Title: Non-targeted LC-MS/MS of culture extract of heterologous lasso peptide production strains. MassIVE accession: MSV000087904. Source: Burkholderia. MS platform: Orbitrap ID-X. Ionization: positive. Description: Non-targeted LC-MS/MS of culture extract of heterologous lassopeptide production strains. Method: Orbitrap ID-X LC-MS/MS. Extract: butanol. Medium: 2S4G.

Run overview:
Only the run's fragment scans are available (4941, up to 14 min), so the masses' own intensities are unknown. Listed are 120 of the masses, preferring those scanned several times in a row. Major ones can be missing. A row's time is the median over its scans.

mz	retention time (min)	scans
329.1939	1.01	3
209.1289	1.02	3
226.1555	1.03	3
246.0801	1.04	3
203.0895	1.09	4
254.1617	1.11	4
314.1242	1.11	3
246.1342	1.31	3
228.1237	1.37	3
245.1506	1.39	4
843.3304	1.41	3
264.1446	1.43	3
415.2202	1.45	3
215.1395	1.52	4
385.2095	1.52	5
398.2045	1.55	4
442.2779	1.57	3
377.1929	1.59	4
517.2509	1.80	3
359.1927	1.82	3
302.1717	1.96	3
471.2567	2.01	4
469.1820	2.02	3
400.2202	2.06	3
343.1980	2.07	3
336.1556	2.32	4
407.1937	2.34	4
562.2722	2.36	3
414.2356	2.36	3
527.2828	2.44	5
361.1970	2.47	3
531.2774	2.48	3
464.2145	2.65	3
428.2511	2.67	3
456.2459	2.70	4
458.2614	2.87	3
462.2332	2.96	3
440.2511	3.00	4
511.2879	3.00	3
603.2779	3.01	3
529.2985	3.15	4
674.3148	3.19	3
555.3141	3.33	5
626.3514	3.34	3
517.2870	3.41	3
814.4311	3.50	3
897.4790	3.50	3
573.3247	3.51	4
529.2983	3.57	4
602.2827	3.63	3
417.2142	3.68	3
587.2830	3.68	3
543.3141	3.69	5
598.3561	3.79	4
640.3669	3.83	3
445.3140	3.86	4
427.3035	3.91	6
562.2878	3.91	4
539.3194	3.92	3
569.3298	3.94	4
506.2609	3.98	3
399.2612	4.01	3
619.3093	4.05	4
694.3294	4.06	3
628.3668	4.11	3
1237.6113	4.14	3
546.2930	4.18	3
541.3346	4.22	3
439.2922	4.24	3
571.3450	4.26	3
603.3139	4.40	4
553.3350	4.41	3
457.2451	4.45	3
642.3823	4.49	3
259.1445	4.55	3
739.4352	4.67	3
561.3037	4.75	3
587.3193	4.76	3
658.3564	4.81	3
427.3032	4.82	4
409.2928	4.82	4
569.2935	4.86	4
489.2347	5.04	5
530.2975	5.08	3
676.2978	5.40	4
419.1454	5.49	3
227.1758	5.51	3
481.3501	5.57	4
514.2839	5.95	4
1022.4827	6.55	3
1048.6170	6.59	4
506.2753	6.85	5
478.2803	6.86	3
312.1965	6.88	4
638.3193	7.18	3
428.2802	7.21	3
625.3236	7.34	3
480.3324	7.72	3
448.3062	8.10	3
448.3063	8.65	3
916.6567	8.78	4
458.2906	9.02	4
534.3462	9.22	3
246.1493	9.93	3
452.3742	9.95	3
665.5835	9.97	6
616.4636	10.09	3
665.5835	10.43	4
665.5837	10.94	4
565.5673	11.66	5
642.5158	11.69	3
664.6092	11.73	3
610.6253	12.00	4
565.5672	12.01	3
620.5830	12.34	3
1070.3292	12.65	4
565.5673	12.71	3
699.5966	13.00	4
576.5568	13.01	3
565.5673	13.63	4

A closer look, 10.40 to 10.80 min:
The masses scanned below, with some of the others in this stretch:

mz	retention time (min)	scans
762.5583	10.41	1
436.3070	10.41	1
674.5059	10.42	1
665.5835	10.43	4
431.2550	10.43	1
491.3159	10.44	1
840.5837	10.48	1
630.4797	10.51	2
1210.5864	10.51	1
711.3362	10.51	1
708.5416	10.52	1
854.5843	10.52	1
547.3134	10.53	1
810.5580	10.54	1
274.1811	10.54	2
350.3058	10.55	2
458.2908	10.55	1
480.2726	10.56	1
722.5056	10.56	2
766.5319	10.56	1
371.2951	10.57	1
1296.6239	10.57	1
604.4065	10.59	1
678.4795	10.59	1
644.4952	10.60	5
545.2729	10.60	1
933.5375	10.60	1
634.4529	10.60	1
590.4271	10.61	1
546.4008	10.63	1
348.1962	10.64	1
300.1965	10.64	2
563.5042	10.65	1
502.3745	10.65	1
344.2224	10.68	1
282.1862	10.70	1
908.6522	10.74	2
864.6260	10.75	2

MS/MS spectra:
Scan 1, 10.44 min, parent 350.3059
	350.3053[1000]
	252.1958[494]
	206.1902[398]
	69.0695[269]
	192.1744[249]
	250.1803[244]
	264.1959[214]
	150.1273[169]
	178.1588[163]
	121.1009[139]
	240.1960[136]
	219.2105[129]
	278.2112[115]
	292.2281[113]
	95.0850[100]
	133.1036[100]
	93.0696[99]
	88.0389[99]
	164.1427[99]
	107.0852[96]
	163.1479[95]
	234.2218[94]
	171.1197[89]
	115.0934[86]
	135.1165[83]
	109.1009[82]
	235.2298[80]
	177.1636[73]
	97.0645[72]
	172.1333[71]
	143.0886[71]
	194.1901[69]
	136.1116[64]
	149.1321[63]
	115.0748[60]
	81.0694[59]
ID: Likely formula C22H39NO2 ([M+H]+, ion C22H40NO2+). Estimated probability 0.82.
Peaks:
- 350.3053 = precursor
- 292.2281 = C18H30NO2+ (C4H10 lost)
- 278.2112 = C17H28NO2+ (C5H12 lost)
- 264.1959 = C16H26NO2+ (C6H14 lost)
- 252.1958 = C15H26NO2+ (C7H14 lost)
- 250.1803 = C15H24NO2+
- 240.1960 = C14H26NO2+
- 234.2218 = C16H28N+
- 219.2105 = C16H27+
- 206.1902 = C14H24N+
- 194.1901 = C13H24N+
- 192.1744 = C13H22N+
- 178.1588 = C12H20N+
- 177.1636 = C13H21+
- 172.1333 = C9H18NO2+
- 164.1427 = C11H18N+
- 163.1479 = C12H19+
- 150.1273 = C10H16N+
- 149.1321 = C11H17+
- 136.1116 = C9H14N+
- 135.1165 = C10H15+
- 121.1009 = C9H13+
- 115.0748 = C6H11O2+
- 109.1009 = C8H13+
- 107.0852 = C8H11+
- 97.0645 = C6H9O+
- 95.0850 = C7H11+
- 93.0696 = C7H9+
- 88.0389 = C3H6NO2+
- 81.0694 = C6H9+
- 69.0695 = C5H9+

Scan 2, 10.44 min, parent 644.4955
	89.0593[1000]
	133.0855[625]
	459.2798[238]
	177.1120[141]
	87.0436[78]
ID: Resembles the [M+NH4]+ spectrum of Polidocanol (CCCCCCCCCCCCOCCOCCOCCOCCOCCOCCOCCOCCOCCO, m/z 600.4681); the precursor differs by +C2H4O. 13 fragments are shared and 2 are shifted. Ion C32H70NO11+, neutral C32H66O11. The link is tentative.
Peaks:
- 459.2798 = C20H43O11+
- 177.1120 = C8H17O4+
- 133.0855 = C6H13O3+
- 89.0593 = C4H9O2+
- 87.0436 = C4H7O2+

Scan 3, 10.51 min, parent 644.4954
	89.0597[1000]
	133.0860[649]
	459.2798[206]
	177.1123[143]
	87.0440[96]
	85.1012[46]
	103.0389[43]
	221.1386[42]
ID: Level 3: related to the [M+NH4]+ ion of Polidocanol, CCCCCCCCCCCCOCCOCCOCCOCCOCCOCCOCCOCCOCCO, with +C2H4O (+44.0262 Da). (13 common, 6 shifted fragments) Likely C32H66O11, observed as [M+NH4]+. The formula is firmer than the structure.
Peaks:
- 459.2798 = C20H43O11+
- 221.1386 = C10H21O5+
- 177.1123 = C8H17O4+
- 133.0860 = C6H13O3+
- 89.0597 = C4H9O2+
- 87.0440 = C4H7O2+
- 85.1012 = C6H13+

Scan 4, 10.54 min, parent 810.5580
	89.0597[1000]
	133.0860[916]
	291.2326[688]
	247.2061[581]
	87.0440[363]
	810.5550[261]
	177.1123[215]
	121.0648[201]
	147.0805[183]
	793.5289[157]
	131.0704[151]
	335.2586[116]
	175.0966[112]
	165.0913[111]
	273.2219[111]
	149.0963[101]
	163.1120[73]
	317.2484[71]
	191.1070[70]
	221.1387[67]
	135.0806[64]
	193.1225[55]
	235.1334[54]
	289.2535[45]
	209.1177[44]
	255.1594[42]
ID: Tentatively CCCCCCCCCc1ccc(OCCOCCOCCOCCOCCOCCOCCOCCOCCOCCOCCOCCOCCO)cc1 or a related isomer (C41H76O14, [M+NH4]+). Estimated probability 0.52. Likely class: Phenol ethers.
Peaks:
- 810.5550 = precursor
- 793.5289 = C41H77O14+ (NH3 lost)
- 335.2586 = C21H35O3+
- 317.2484 = C21H33O2+
- 291.2326 = C19H31O2+
- 289.2535 = C20H33O+
- 273.2219 = C19H29O+
- 255.1594 = C14H23O4+
- 247.2061 = C17H27O+
- 235.1334 = C14H19O3+
- 221.1387 = C10H21O5+
- 209.1177 = C12H17O3+
- 193.1225 = C12H17O2+
- 191.1070 = C12H15O2+
- 177.1123 = C8H17O4+
- 175.0966 = C8H15O4+
- 165.0913 = C10H13O2+
- 163.1120 = C11H15O+
- 149.0963 = C10H13O+
- 147.0805 = C10H11O+
- 135.0806 = C9H11O+
- 133.0860 = C6H13O3+
- 131.0704 = C6H11O3+
- 121.0648 = C8H9O+
- 89.0597 = C4H9O2+
- 87.0440 = C4H7O2+
Structure candidates for C41H76O14 [M+NH4]+, most likely first:
- CCCCCCCCCc1ccc(OCCOCCOCCOCCOCCOCCOCCOCCOCCOCCOCCOCCOCCO)cc1, p=0.38
- CCC(C)CCC(CC)c1ccc(OCCOCCOCCOCCOCCOCCOCCOCCOCCOCCOCCOCCOCCO)cc1, p=0.06
- CCCCCCC(C)(C)c1ccc(OCCOCCOCCOCCOCCOCCOCCOCCOCCOCCOCCOCCOCCO)cc1, p=0.05
- CCCCCC(C)(CC)c1ccc(OCCOCCOCCOCCOCCOCCOCCOCCOCCOCCOCCOCCOCCO)cc1, p=0.04
- not listed, p=0.47

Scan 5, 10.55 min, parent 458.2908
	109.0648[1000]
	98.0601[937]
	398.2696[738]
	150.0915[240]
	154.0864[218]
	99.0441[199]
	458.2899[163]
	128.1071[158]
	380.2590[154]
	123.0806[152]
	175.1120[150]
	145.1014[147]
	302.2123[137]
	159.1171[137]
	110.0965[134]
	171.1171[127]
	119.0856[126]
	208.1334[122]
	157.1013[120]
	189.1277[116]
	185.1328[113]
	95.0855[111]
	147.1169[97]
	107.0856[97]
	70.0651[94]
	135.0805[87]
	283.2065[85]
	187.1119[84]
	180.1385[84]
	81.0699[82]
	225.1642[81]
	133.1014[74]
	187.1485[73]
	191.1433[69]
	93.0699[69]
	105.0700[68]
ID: The ion is C27H40NO5+. Estimated probability 1.00.
Peaks:
- 458.2899 = precursor
- 398.2696 = C25H36NO3+ (C2H4O2 lost)
- 380.2590 = C25H34NO2+ (C2H6O3 lost)
- 302.2123 = C19H28NO2+
- 283.2065 = C20H27O+
- 225.1642 = C17H21+
- 208.1334 = C12H18NO2+
- 191.1433 = C13H19O+
- 189.1277 = C13H17O+
- 187.1485 = C14H19+
- 187.1119 = C13H15O+
- 185.1328 = C14H17+
- 180.1385 = C11H18NO+
- 175.1120 = C12H15O+
- 171.1171 = C13H15+
- 159.1171 = C12H15+
- 157.1013 = C12H13+
- 154.0864 = C8H12NO2+
- 150.0915 = C9H12NO+
- 147.1169 = C11H15+
- 145.1014 = C11H13+
- 135.0805 = C9H11O+
- 133.1014 = C10H13+
- 128.1071 = C7H14NO+
- 123.0806 = C8H11O+
- 119.0856 = C9H11+
- 110.0965 = C7H12N+
- 109.0648 = C7H9O+
- 107.0856 = C8H11+
- 105.0700 = C8H9+
- 99.0441 = C5H7O2+
- 98.0601 = C5H8NO+
- 95.0855 = C7H11+
- 93.0699 = C7H9+
- 81.0699 = C6H9+
- 70.0651 = C4H8N+

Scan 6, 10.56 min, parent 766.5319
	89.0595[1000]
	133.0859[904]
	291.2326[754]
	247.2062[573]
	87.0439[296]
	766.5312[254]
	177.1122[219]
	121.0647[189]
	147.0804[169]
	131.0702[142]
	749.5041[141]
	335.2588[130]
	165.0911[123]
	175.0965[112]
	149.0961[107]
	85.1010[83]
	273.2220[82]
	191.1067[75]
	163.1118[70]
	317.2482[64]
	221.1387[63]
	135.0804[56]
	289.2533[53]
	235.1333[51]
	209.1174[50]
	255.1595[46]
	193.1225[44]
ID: Tentatively CCCCCCCCCc1ccc(OCCOCCOCCOCCOCCOCCOCCOCCOCCOCCOCCOCCO)cc1 or a related isomer (C39H72O13, [M+NH4]+). Estimated probability 0.52.
Peaks:
- 766.5312 = precursor
- 749.5041 = C39H73O13+ (NH3 lost)
- 335.2588 = C21H35O3+
- 317.2482 = C21H33O2+
- 291.2326 = C19H31O2+
- 289.2533 = C20H33O+
- 273.2220 = C19H29O+
- 255.1595 = C14H23O4+
- 247.2062 = C17H27O+
- 235.1333 = C14H19O3+
- 221.1387 = C10H21O5+
- 209.1174 = C12H17O3+
- 193.1225 = C12H17O2+
- 191.1067 = C12H15O2+
- 177.1122 = C8H17O4+
- 175.0965 = C8H15O4+
- 165.0911 = C10H13O2+
- 163.1118 = C11H15O+
- 149.0961 = C10H13O+
- 147.0804 = C10H11O+
- 135.0804 = C9H11O+
- 133.0859 = C6H13O3+
- 131.0702 = C6H11O3+
- 121.0647 = C8H9O+
- 89.0595 = C4H9O2+
- 87.0439 = C4H7O2+
- 85.1010 = C6H13+
Structure candidates for C39H72O13 [M+NH4]+, most likely first:
- CCCCCCCCCc1ccc(OCCOCCOCCOCCOCCOCCOCCOCCOCCOCCOCCOCCO)cc1, p=0.33
- CCCCCCC(C)(C)c1ccc(OCCOCCOCCOCCOCCOCCOCCOCCOCCOCCOCCOCCO)cc1, p=0.04
- not listed, p=0.63

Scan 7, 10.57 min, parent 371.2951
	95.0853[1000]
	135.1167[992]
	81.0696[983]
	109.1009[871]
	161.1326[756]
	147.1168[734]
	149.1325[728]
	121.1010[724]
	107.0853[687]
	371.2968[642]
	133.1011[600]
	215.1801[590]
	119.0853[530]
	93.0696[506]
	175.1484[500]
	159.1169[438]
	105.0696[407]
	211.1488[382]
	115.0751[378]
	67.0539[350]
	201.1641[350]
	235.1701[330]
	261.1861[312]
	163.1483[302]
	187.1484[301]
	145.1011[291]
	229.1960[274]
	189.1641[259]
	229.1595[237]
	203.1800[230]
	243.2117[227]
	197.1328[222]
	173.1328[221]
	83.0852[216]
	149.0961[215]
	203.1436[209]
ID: [M+H-2H2O]+ of C25H42O4; probably Methyl Deoxycholate, COC(=O)CCC(C)C1CCC2C3CCC4CC(O)CCC4(C)C3CC(O)C12C or a near isomer. Estimated probability 0.84. Likely class: Steroids and steroid derivatives.
Peaks:
- 371.2968 = precursor
- 261.1861 = C17H25O2+
- 243.2117 = C18H27+
- 235.1701 = C15H23O2+
- 229.1960 = C17H25+
- 229.1595 = C16H21O+
- 215.1801 = C16H23+
- 211.1488 = C16H19+
- 203.1800 = C15H23+
- 203.1436 = C14H19O+
- 201.1641 = C15H21+
- 197.1328 = C15H17+
- 189.1641 = C14H21+
- 187.1484 = C14H19+
- 175.1484 = C13H19+
- 173.1328 = C13H17+
- 163.1483 = C12H19+
- 161.1326 = C12H17+
- 159.1169 = C12H15+
- 149.1325 = C11H17+
- 149.0961 = C10H13O+
- 147.1168 = C11H15+
- 145.1011 = C11H13+
- 135.1167 = C10H15+
- 133.1011 = C10H13+
- 121.1010 = C9H13+
- 119.0853 = C9H11+
- 115.0751 = C6H11O2+
- 109.1009 = C8H13+
- 107.0853 = C8H11+
- 105.0696 = C8H9+
- 95.0853 = C7H11+
- 93.0696 = C7H9+
- 83.0852 = C6H11+
- 81.0696 = C6H9+
- 67.0539 = C5H7+
Structure candidates, most likely first:
- Methyl Deoxycholate, COC(=O)CCC(C)C1CCC2C3CCC4CC(O)CCC4(C)C3CC(O)C12C as [M+H-2H2O]+, p=0.48
- COC(=O)CCC(C)C1CCC2C3C(O)CC4CC(O)CCC4(C)C3CCC12C as [M+H-2H2O]+, p=0.06
- COC(=O)CCC(C)C1CCC2C3CCC4C=CCCC4(C)C3CC(O)C12C as [M+H-H2O]+, p=0.05
- COC(=O)CCC(C)C1CCC2C3CCC4CC(O)CCC4(C)C3C(O)CC12C as [M+H-2H2O]+, p=0.05
- CC(CCC(=O)O)C1(C)CCC2C3C(O)CC4CC(O)CCC4(C)C3CCC21C as [M+H-2H2O]+, p=0.03
- not listed, p=0.33

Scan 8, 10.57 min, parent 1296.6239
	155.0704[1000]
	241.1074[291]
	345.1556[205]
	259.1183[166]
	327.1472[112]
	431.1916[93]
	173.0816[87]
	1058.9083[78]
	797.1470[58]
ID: Tentative composition C60H98NO29+. Estimated probability 0.57.
Peaks:
- 797.1470 = C26H37O28+
- 431.1916 = C20H31O10+
- 345.1556 = C16H25O8+
- 327.1472 = C19H21NO4+•
- 259.1183 = C12H19O6+
- 241.1074 = C12H17O5+
- 173.0816 = C8H13O4+
- 155.0704 = C8H11O3+
Structure candidates for C60H94O29 [M+NH4]+, most likely first:
- Dianversicoside d, CC1(C)CCC2(C(=O)OC3OC(COC4OC(COC(=O)CC(C)(O)CC(=O)O)C(O)C(O)C4OC4OC(CO)C(O)C(O)C4O)C(O)C(OC4OC(CO)C(O)C(O)C4O)C3O)CCC3(C)C(=CCC4C5(C)CCC(O)C(C)(C(=O)O)C5CCC43C)C2C1, p=0.20
- CC1(C)CCC2(C(=O)OC3OC(COC4OC(COC(=O)CC(C)(O)CC(=O)O)C(O)C(OC5OC(CO)C(O)C(O)C5O)C4O)C(O)C(O)C3O)CCC3(C)C(=CCC4C5(C)CCC(OC6OC(CO)C(O)C(O)C6O)C(C)(C(=O)O)C5CCC43C)C2C1, p=0.06
- not listed, p=0.74

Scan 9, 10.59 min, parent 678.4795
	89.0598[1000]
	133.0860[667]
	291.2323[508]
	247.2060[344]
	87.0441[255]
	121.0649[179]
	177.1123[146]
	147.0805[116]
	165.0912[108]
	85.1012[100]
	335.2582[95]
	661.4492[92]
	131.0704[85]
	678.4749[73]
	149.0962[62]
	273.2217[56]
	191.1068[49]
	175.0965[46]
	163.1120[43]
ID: Tentatively CCCCCCCCCc1ccc(OCCOCCOCCOCCOCCOCCOCCOCCOCCOCCO)cc1 or a related isomer (C35H64O11, [M+NH4]+). Estimated probability 0.52. Likely class: Phenol ethers.
Peaks:
- 678.4749 = precursor
- 335.2582 = C21H35O3+
- 291.2323 = C19H31O2+
- 273.2217 = C19H29O+
- 247.2060 = C17H27O+
- 191.1068 = C12H15O2+
- 177.1123 = C8H17O4+
- 175.0965 = C8H15O4+
- 165.0912 = C10H13O2+
- 163.1120 = C11H15O+
- 149.0962 = C10H13O+
- 147.0805 = C10H11O+
- 133.0860 = C6H13O3+
- 131.0704 = C6H11O3+
- 121.0649 = C8H9O+
- 89.0598 = C4H9O2+
- 87.0441 = C4H7O2+
- 85.1012 = C6H13+
Structure candidates for C35H64O11 [M+NH4]+, most likely first:
- CCCCCCCCCc1ccc(OCCOCCOCCOCCOCCOCCOCCOCCOCCOCCO)cc1, p=0.18
- CCCCCCC(C)(C)c1ccc(OCCOCCOCCOCCOCCOCCOCCOCCOCCOCCO)cc1, p=0.14
- CC(C)CC(C)CC(C)c1ccc(OCCOCCOCCOCCOCCOCCOCCOCCOCCOCCO)cc1, p=0.06
- not listed, p=0.62

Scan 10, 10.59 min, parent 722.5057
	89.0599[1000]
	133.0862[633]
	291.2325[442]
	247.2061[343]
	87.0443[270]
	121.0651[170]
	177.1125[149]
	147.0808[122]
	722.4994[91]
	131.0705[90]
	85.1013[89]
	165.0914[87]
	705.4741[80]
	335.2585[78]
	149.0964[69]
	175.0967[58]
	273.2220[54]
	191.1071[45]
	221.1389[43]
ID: Tentatively CCCCCCCCCc1ccc(OCCOCCOCCOCCOCCOCCOCCOCCOCCOCCOCCO)cc1 or a related isomer (C37H68O12, [M+NH4]+). Estimated probability 0.52. Likely class: Phenol ethers.
Peaks:
- 722.4994 = precursor
- 335.2585 = C21H35O3+
- 291.2325 = C19H31O2+
- 273.2220 = C19H29O+
- 247.2061 = C17H27O+
- 221.1389 = C10H21O5+
- 191.1071 = C12H15O2+
- 177.1125 = C8H17O4+
- 175.0967 = C8H15O4+
- 165.0914 = C10H13O2+
- 149.0964 = C10H13O+
- 147.0808 = C10H11O+
- 133.0862 = C6H13O3+
- 131.0705 = C6H11O3+
- 121.0651 = C8H9O+
- 89.0599 = C4H9O2+
- 87.0443 = C4H7O2+
- 85.1013 = C6H13+
Structure candidates for C37H68O12 [M+NH4]+, most likely first:
- CCCCCCCCCc1ccc(OCCOCCOCCOCCOCCOCCOCCOCCOCCOCCOCCO)cc1, p=0.37
- CCCCCCC(C)(C)c1ccc(OCCOCCOCCOCCOCCOCCOCCOCCOCCOCCOCCO)cc1, p=0.11
- CCC(C)CCC(CC)c1ccc(OCCOCCOCCOCCOCCOCCOCCOCCOCCOCCOCCO)cc1, p=0.06
- not listed, p=0.46

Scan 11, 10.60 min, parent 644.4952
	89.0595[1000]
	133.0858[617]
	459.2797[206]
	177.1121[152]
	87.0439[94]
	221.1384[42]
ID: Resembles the [M+NH4]+ spectrum of Polidocanol (CCCCCCCCCCCCOCCOCCOCCOCCOCCOCCOCCOCCOCCO, m/z 600.4681); the precursor differs by +C2H4O. 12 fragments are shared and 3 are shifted. Likely C32H66O11, observed as [M+NH4]+. The link is tentative.
Peaks:
- 459.2797 = C20H43O11+
- 221.1384 = C10H21O5+
- 177.1121 = C8H17O4+
- 133.0858 = C6H13O3+
- 89.0595 = C4H9O2+
- 87.0439 = C4H7O2+

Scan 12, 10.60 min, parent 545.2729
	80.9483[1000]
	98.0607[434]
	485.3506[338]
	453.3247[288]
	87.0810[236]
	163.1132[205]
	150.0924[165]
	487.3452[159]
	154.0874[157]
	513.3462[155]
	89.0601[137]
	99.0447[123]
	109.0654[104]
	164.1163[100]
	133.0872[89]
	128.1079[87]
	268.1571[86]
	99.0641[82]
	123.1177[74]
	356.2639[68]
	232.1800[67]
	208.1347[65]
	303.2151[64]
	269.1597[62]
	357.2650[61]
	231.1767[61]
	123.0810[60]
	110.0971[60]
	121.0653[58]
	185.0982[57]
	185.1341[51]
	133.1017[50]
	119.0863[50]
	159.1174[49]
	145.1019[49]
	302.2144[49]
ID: Tentative composition C26H37N6O7+. This spectrum alone may not be enough to confirm it.

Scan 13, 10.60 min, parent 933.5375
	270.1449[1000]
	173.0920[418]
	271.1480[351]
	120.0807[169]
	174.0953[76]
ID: Low-mass fragments fit 173.0920 C7H13N2O3+, 120.0807 C8H10N+. Often a marker: 120.0807 (phenylalanine immonium); isomers are possible.

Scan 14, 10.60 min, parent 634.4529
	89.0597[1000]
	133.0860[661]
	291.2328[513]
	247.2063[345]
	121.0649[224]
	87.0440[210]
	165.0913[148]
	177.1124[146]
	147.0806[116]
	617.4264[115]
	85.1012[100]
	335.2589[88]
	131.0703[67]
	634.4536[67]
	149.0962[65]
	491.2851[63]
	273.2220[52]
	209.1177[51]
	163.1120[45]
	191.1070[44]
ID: [M+NH4]+ of Nonoxynol-9 (C33H60O10); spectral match. CCCCCCCCCc1ccc(OCCOCCOCCOCCOCCOCCOCCOCCOCCO)cc1. Class: Phenol ethers.
Peaks:
- 634.4536 = precursor
- 617.4264 = C33H61O10+ (NH3 lost)
- 491.2851 = C24H43O10+ from *c1ccc(OCCOCCOCCOCCOCCOCCOCCOCCOCCO)cc1
- 335.2589 = C21H35O3+ from *CCOCCOCCOc1ccc(CCCCCCCCC)cc1
- 291.2328 = C19H31O2+ from *CCOCCOc1ccc(CCCCCCCCC)cc1
- 273.2220 = C19H29O+
- 247.2063 = C17H27O+ from *CCOc1ccc(CCCCCCCCC)cc1
- 209.1177 = C12H17O3+
- 191.1070 = C12H15O2+
- 177.1124 = C8H17O4+ from *CCOCCOCCOCCO
- 165.0913 = C10H13O2+
- 163.1120 = C11H15O+
- 149.0962 = C10H13O+
- 147.0806 = C10H11O+
- 133.0860 = C6H13O3+ from *CCOCCOCCO
- 131.0703 = C6H11O3+
- 121.0649 = C8H9O+
- 89.0597 = C4H9O2+ from *CCOCCO
- 87.0440 = C4H7O2+
- 85.1012 = C6H13+ from *CCCCCC

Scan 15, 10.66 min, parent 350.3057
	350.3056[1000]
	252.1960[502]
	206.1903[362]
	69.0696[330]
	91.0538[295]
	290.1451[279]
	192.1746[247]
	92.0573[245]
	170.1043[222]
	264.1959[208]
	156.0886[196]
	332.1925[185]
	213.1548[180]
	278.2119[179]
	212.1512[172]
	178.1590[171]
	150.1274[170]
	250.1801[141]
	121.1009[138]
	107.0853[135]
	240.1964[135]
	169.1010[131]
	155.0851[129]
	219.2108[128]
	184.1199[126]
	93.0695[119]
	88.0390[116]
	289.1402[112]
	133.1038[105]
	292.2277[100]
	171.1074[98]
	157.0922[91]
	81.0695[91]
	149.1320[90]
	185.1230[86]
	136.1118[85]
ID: The ion is C22H40NO2+. Estimated probability 0.98.
Peaks:
- 350.3056 = precursor
- 292.2277 = C18H30NO2+ (C4H10 lost)
- 278.2119 = C17H28NO2+ (C5H12 lost)
- 264.1959 = C16H26NO2+ (C6H14 lost)
- 252.1960 = C15H26NO2+ (C7H14 lost)
- 250.1801 = C15H24NO2+
- 240.1964 = C14H26NO2+
- 219.2108 = C16H27+
- 206.1903 = C14H24N+
- 192.1746 = C13H22N+
- 178.1590 = C12H20N+
- 169.1010 = C13H13+
- 155.0851 = C12H11+
- 150.1274 = C10H16N+
- 149.1320 = C11H17+
- 136.1118 = C9H14N+
- 121.1009 = C9H13+
- 107.0853 = C8H11+
- 93.0695 = C7H9+
- 91.0538 = C7H7+
- 88.0390 = C3H6NO2+
- 81.0695 = C6H9+
- 69.0696 = C5H9+

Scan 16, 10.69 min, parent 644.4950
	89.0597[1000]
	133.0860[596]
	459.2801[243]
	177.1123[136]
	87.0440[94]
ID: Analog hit: Polidocanol | CCCCCCCCCCCCOCCOCCOCCOCCOCCOCCOCCOCCOCCO | [M+NH4]+ | delta +44.0262 | +C2H4O. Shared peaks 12, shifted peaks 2. So [M+NH4]+ of C32H66O11. Treat the relationship as a lead only.
Peaks:
- 459.2801 = C20H43O11+
- 177.1123 = C8H17O4+
- 133.0860 = C6H13O3+
- 89.0597 = C4H9O2+
- 87.0440 = C4H7O2+

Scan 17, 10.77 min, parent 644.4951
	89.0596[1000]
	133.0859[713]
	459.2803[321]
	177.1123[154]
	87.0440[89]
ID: Level 3: related to the [M+NH4]+ ion of Polidocanol, CCCCCCCCCCCCOCCOCCOCCOCCOCCOCCOCCOCCOCCO, with +C2H4O (+44.0262 Da). 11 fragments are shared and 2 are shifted. Likely C32H66O11, observed as [M+NH4]+. The link is tentative.
Peaks:
- 459.2803 = C20H43O11+
- 177.1123 = C8H17O4+
- 133.0859 = C6H13O3+
- 89.0596 = C4H9O2+
- 87.0440 = C4H7O2+

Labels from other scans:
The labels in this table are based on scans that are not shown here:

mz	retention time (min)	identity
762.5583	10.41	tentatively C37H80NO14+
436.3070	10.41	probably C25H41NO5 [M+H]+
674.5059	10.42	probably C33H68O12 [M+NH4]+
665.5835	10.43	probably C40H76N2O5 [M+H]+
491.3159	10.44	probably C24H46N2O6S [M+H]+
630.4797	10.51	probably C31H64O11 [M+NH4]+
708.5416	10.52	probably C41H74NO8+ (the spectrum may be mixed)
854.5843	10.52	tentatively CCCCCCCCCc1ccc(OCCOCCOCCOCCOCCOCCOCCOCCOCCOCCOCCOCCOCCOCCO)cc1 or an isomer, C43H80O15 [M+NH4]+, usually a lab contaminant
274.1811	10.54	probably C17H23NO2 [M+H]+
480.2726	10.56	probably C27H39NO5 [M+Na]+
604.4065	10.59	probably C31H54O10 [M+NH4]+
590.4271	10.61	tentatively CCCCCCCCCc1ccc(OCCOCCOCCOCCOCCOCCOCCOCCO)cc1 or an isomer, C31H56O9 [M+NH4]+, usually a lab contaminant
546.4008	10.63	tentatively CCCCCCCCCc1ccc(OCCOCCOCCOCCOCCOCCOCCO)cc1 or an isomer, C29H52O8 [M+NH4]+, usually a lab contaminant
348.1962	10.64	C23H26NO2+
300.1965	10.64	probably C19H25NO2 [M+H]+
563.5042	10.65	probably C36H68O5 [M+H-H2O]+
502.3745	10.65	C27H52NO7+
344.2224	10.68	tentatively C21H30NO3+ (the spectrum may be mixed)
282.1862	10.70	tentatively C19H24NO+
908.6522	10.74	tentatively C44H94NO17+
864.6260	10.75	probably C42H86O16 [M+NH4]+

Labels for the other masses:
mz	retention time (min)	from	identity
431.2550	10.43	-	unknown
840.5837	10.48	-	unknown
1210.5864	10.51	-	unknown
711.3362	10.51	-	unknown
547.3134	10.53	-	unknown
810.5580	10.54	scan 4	tentatively CCCCCCCCCc1ccc(OCCOCCOCCOCCOCCOCCOCCOCCOCCOCCOCCOCCOCCO)cc1 or an isomer, C41H76O14 [M+NH4]+, usually a lab contaminant
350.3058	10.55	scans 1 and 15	probably C22H39NO2 [M+H]+
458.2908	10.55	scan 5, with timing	probably [M+H]+ of the molecule that gives 480.2726 (C27H39NO5)
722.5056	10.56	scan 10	tentatively CCCCCCCCCc1ccc(OCCOCCOCCOCCOCCOCCOCCOCCOCCOCCOCCO)cc1 or an isomer, C37H68O12 [M+NH4]+, usually a lab contaminant
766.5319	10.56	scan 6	tentatively CCCCCCCCCc1ccc(OCCOCCOCCOCCOCCOCCOCCOCCOCCOCCOCCOCCO)cc1 or an isomer, C39H72O13 [M+NH4]+, usually a lab contaminant
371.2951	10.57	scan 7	likely Methyl Deoxycholate or an isomer, C25H42O4 [M+H-2H2O]+
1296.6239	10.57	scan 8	tentatively C60H98NO29+
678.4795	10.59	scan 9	tentatively CCCCCCCCCc1ccc(OCCOCCOCCOCCOCCOCCOCCOCCOCCOCCO)cc1 or an isomer, C35H64O11 [M+NH4]+, usually a lab contaminant
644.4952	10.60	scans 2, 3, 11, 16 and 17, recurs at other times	probably C32H66O11 [M+NH4]+ (perhaps background, or a peak's tail)
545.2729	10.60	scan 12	tentatively C26H37N6O7+
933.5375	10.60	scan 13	unknown
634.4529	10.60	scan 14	putatively Nonoxynol-9, C33H60O10 [M+NH4]+, usually a lab contaminant

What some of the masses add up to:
- At 10.56 min, 2 masses probably come from one molecule, C27H39NO5: 480.2726 [M+Na]+ and 458.2908 [M+H]+.